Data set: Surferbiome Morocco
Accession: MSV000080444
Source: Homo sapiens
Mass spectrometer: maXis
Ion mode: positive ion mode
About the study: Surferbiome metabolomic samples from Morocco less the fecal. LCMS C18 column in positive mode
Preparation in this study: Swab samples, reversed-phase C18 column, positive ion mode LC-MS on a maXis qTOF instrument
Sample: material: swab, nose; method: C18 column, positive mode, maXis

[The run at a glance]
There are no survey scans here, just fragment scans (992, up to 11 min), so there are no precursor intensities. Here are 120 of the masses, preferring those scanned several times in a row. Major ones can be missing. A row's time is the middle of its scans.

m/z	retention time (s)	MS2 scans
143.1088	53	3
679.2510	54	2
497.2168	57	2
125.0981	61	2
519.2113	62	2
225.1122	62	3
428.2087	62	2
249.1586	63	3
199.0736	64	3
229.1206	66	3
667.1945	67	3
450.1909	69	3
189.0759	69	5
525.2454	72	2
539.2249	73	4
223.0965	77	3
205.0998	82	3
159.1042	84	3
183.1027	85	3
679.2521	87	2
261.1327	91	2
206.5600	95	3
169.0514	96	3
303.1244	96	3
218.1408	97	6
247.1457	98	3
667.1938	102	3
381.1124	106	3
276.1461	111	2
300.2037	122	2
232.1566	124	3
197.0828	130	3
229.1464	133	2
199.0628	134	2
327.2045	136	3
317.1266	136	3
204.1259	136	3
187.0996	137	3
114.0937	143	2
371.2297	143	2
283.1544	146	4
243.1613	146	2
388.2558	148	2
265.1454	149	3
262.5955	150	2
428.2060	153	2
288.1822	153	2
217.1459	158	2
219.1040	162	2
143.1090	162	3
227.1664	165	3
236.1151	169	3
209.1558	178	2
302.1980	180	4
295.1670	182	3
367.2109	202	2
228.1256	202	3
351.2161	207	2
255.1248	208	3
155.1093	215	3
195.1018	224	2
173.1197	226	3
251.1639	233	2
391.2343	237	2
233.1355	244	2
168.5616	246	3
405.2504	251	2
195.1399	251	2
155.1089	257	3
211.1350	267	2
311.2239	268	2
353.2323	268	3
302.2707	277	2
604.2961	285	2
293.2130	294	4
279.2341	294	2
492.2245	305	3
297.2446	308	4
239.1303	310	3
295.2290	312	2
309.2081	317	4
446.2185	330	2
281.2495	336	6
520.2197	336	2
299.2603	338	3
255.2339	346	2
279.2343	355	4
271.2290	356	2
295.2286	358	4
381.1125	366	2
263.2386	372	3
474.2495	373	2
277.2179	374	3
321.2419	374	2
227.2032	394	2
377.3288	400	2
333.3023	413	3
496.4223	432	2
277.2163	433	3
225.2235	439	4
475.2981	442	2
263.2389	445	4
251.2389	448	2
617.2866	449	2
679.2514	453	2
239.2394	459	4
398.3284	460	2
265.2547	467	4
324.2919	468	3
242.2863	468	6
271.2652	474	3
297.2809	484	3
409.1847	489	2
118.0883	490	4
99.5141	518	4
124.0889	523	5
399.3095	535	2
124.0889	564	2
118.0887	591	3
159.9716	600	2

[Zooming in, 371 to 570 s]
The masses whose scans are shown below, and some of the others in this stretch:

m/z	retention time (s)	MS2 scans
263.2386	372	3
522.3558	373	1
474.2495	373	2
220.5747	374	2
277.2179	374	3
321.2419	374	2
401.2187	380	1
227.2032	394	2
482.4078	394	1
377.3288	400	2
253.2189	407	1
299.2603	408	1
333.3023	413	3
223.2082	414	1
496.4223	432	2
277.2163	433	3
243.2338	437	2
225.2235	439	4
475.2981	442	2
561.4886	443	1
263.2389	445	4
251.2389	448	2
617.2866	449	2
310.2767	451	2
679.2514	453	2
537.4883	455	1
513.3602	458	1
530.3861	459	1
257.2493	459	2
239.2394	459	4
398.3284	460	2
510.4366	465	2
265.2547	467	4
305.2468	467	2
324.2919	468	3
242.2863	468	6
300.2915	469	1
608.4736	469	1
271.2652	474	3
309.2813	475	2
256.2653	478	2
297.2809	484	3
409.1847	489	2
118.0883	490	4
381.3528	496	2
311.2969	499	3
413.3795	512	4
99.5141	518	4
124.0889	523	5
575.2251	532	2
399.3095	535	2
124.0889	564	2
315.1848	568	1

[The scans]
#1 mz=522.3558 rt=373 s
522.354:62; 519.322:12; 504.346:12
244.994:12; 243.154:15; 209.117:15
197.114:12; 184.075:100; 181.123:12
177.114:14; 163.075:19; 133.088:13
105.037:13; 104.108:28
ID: [M+H]+ of LPC 18:1, C26H52NO7P (rule-based lipid annotation).
Peak assignments: m/z 522.354 C26H53NO7P+ precursor; m/z 504.346 C26H51NO6P+; m/z 184.075 C5H15NO4P+; m/z 181.123 C11H17O2+; m/z 104.108 C5H14NO+

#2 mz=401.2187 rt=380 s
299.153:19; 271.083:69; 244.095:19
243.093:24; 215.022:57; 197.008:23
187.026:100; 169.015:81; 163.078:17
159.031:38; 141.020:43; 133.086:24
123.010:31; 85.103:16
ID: C20H33O8+; most likely C20H32O8 as [M+H]+. No structure assigned. Estimated probability 0.93.
Peak assignments: m/z 299.153 C15H23O6+; m/z 271.083 C12H15O7+; m/z 215.022 C8H7O7+; m/z 197.008 C8H5O6+; m/z 187.026 C7H7O6+; m/z 169.015 C7H5O5+; m/z 163.078 C10H11O2+; m/z 159.031 C6H7O5+; m/z 141.020 C6H5O4+; m/z 133.086 C6H13O3+; m/z 85.103 C6H13+

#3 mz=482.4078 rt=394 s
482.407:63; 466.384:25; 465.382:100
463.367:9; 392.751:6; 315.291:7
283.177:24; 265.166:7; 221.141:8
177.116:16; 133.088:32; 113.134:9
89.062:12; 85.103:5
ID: C25H56NO7+; most likely C25H52O7 as [M+NH4]+. No structure assigned. Estimated probability 0.87. Likely class: Organooxygen compounds.
Peak assignments: m/z 482.407 C25H56NO7+ precursor; m/z 465.382 C25H53O7+; m/z 283.177 C12H27O7+; m/z 265.166 C12H25O6+; m/z 113.134 C8H17+; m/z 85.103 C6H13+
Candidates for C25H52O7 [M+NH4]+, with the chance of each: CCCCCCCCCCCCCOCCOCCOCCOCCOCCOCCO 23%; CC(C)CCCCCCCCCCOCCOCCOCCOCCOCCOCCO 15%; something else 62%

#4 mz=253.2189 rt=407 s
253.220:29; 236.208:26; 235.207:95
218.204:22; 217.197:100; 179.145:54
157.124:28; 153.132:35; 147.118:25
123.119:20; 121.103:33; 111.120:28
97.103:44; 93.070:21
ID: Composition C16H29O2+; not identified further. Estimated probability 0.99.
Peak assignments: m/z 253.220 C16H29O2+ precursor; m/z 235.207 C16H27O+; m/z 217.197 C16H25+; m/z 179.145 C12H19O+; m/z 157.124 C9H17O2+; m/z 123.119 C9H15+; m/z 121.103 C9H13+; m/z 97.103 C7H13+; m/z 93.070 C7H9+

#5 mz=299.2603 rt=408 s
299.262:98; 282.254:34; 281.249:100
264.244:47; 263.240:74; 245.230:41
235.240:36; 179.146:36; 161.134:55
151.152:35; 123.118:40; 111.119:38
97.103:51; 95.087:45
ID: Composition C18H35O3+; not identified further. Estimated probability 0.99.
Peak assignments: m/z 299.262 C18H35O3+ precursor; m/z 281.249 C18H33O2+; m/z 263.240 C18H31O+; m/z 245.230 C18H29+; m/z 161.134 C12H17+; m/z 123.118 C9H15+; m/z 111.119 C8H15+; m/z 97.103 C7H13+; m/z 95.087 C7H11+

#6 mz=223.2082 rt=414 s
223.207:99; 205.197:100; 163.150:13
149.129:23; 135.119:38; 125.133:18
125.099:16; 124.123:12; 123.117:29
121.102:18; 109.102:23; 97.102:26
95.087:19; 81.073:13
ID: Composition C15H27O+; not identified further. Estimated probability 0.99.
Peak assignments: m/z 223.207 C15H27O+ precursor; m/z 205.197 C15H25+; m/z 163.150 C12H19+; m/z 135.119 C10H15+; m/z 125.133 C9H17+; m/z 123.117 C9H15+; m/z 121.102 C9H13+; m/z 109.102 C8H13+; m/z 97.102 C7H13+; m/z 95.087 C7H11+

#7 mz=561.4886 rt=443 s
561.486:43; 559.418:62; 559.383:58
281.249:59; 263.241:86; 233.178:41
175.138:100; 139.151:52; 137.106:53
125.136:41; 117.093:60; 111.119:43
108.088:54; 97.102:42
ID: Possibly a dimer of the ion at 281.249. Small ions: 111.119 C8H15+, 97.102 C7H13+.

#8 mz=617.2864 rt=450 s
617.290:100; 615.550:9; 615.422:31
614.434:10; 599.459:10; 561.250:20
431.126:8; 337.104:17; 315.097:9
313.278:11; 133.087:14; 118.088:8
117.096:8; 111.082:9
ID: Small ions: 118.088 C5H12NO2+.

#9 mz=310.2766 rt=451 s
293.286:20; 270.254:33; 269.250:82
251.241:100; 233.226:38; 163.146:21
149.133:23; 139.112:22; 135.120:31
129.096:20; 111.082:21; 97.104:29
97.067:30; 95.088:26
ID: Tentative composition C19H36NO2+. Estimated probability 0.79.
Peak assignments: m/z 269.250 C17H33O2+; m/z 251.241 C17H31O+; m/z 149.133 C11H17+; m/z 139.112 C9H15O+; m/z 111.082 C7H11O+; m/z 97.104 C7H13+; m/z 97.067 C6H9O+; m/z 95.088 C7H11+

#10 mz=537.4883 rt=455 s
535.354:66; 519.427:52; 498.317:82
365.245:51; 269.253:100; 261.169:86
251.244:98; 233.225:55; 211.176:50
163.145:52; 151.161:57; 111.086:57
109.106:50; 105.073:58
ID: Tentative composition C34H65O4+. This spectrum alone may not be enough to confirm it. Much of the strong signal is not assigned to this ion.

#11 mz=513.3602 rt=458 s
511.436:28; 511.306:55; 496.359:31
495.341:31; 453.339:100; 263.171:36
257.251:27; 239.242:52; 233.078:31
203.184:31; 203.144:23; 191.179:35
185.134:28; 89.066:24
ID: Tentative composition C32H49O5+.

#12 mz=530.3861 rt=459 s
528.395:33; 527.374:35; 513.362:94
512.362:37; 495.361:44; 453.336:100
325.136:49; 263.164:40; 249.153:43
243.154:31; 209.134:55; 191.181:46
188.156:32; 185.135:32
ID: Tentative composition C32H52NO5+.

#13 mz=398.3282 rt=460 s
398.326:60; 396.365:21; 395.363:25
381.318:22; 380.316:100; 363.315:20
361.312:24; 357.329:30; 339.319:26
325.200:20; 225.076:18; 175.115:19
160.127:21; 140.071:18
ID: Tentative composition C23H44NO4+. A better scan would help confirm this.

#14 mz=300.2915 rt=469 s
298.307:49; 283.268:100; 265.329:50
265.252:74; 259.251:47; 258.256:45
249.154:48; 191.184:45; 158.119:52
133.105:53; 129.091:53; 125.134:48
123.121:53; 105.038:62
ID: Composition C18H38NO2+; not identified further. Much of the strong signal is not assigned to this ion.

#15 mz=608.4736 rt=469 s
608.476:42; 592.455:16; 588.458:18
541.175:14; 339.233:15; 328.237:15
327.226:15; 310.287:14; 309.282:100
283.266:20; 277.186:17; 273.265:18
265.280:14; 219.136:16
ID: No annotation.

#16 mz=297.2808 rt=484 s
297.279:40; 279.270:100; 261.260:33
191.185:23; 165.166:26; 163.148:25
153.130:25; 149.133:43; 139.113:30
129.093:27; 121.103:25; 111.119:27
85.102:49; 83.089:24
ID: C19H37O2+; most likely C19H36O2 as [M+H]+. No structure assigned. Estimated probability 0.84.
Peak assignments: m/z 297.279 C19H37O2+ precursor; m/z 279.270 C19H35O+; m/z 261.260 C19H33+; m/z 165.166 C12H21+; m/z 163.148 C12H19+; m/z 153.130 C10H17O+; m/z 149.133 C11H17+; m/z 139.113 C9H15O+; m/z 129.093 C7H13O2+; m/z 121.103 C9H13+; m/z 111.119 C8H15+; m/z 85.102 C6H13+

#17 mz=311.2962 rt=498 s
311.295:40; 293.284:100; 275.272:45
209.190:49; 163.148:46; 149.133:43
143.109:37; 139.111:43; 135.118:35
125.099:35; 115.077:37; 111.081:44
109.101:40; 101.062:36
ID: Composition C20H39O2+; not identified further. Estimated probability 1.00.
Peak assignments: m/z 311.295 C20H39O2+ precursor; m/z 293.284 C20H37O+; m/z 209.190 C14H25O+; m/z 163.148 C12H19+; m/z 149.133 C11H17+; m/z 143.109 C8H15O2+; m/z 139.111 C9H15O+; m/z 135.118 C10H15+; m/z 125.099 C8H13O+; m/z 115.077 C6H11O2+; m/z 111.081 C7H11O+; m/z 109.101 C8H13+; m/z 101.062 C5H9O2+

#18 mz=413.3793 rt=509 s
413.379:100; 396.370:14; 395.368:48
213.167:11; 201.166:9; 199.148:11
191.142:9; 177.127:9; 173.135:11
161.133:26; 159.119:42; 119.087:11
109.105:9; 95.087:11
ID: Composition C29H49O+; not identified further. Estimated probability 0.99.
Peak assignments: m/z 413.379 C29H49O+ precursor; m/z 395.368 C29H47+; m/z 213.167 C16H21+; m/z 201.166 C15H21+; m/z 199.148 C15H19+; m/z 177.127 C12H17O+; m/z 173.135 C13H17+; m/z 161.133 C12H17+; m/z 159.119 C12H15+; m/z 119.087 C9H11+; m/z 95.087 C7H11+

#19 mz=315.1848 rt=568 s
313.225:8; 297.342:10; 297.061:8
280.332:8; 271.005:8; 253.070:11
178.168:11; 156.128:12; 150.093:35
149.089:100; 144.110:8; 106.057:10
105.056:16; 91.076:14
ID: Small ions: 105.056 C4H9O3+, 91.076 C4H11O2+.

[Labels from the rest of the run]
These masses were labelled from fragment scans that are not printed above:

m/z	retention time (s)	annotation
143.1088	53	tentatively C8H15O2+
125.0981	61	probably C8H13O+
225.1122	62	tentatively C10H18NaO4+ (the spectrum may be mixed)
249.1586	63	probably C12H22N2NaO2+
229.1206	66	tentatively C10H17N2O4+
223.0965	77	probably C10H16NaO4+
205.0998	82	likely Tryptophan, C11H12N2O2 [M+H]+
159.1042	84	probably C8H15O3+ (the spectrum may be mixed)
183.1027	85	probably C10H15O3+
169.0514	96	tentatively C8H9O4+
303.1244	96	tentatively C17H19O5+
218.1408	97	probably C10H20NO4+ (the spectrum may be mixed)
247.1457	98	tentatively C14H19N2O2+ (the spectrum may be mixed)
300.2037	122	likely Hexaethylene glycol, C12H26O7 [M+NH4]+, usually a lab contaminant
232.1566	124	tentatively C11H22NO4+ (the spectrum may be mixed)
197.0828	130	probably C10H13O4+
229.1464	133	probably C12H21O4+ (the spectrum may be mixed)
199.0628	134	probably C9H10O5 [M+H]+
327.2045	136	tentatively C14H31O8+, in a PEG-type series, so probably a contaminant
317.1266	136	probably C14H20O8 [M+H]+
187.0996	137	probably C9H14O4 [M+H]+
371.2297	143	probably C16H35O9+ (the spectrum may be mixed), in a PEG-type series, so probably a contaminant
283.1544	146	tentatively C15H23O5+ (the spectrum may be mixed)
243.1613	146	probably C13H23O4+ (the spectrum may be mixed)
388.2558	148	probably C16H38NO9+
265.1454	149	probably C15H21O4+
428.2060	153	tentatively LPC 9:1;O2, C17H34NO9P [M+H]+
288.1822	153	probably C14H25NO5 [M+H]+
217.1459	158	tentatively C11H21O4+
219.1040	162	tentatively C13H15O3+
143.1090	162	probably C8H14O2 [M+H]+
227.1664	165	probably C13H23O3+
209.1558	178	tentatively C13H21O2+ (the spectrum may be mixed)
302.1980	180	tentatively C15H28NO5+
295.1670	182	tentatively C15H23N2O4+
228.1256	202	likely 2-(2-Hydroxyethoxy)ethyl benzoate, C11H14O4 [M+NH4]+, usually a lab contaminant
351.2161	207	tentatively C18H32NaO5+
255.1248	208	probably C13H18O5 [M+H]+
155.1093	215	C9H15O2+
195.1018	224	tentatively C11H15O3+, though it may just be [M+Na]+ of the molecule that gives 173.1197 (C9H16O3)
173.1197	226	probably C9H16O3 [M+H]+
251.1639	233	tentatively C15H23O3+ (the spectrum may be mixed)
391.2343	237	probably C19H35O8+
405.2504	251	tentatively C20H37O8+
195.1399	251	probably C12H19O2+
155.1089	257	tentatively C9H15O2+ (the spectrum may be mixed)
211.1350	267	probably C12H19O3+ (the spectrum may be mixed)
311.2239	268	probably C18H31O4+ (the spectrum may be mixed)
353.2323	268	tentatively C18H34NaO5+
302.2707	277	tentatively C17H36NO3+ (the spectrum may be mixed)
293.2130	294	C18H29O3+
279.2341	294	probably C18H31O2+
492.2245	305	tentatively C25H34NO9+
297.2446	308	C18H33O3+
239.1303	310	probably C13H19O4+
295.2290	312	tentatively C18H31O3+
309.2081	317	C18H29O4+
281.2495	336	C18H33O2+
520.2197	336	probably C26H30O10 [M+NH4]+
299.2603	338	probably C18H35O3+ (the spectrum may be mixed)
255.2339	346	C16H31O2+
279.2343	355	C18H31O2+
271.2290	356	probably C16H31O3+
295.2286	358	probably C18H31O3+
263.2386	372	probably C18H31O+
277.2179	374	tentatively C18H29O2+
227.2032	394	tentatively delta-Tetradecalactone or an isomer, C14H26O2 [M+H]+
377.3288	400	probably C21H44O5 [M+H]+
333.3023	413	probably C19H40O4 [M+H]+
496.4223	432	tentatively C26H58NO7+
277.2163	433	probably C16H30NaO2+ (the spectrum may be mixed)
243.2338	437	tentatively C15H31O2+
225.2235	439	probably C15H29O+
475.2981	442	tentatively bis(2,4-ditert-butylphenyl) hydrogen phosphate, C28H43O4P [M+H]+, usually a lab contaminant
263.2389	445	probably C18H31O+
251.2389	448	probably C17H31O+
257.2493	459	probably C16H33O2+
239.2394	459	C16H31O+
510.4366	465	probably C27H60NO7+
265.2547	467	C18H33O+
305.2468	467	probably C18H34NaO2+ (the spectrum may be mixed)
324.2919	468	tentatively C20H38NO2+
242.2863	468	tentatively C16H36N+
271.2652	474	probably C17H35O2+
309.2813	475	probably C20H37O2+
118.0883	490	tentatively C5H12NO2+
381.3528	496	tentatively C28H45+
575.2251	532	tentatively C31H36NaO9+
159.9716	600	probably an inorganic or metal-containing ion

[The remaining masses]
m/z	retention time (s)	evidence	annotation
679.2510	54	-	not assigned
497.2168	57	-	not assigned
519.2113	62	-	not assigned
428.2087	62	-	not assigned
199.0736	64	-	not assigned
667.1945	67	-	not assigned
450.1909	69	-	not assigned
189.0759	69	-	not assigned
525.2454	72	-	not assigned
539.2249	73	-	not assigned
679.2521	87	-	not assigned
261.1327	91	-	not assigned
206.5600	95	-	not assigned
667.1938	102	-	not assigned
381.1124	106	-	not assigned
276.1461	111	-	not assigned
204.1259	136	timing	probably [M+NH4]+ of the molecule that gives 187.0996 (C9H14O4)
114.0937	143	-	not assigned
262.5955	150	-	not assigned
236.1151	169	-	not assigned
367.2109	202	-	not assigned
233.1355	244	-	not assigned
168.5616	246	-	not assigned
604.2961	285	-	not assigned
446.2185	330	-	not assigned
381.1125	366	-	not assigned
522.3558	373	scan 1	LPC 18:1, C26H52NO7P [M+H]+
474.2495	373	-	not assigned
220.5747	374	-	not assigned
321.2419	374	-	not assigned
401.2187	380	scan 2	probably C20H32O8 [M+H]+
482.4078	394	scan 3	probably C25H52O7 [M+NH4]+
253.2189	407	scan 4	C16H29O2+
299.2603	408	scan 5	C18H35O3+
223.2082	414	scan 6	C15H27O+
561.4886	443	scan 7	not assigned
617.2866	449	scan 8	not assigned
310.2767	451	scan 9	tentatively C19H36NO2+
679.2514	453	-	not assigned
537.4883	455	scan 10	tentatively C34H65O4+ (the spectrum may be mixed)
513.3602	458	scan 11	tentatively C32H49O5+
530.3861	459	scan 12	tentatively C32H52NO5+
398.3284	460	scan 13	tentatively C23H44NO4+
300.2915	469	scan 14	probably C18H38NO2+ (the spectrum may be mixed)
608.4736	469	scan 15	not assigned
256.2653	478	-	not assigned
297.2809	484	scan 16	probably C19H36O2 [M+H]+
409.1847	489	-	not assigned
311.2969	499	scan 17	C20H39O2+
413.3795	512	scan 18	C29H49O+
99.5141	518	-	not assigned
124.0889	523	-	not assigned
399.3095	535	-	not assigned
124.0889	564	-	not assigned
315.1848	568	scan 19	not assigned
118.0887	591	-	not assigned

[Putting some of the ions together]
- At 137 s, 2 masses probably come from one molecule, C9H14O4: 187.0996 [M+H]+ and 204.1259 [M+NH4]+.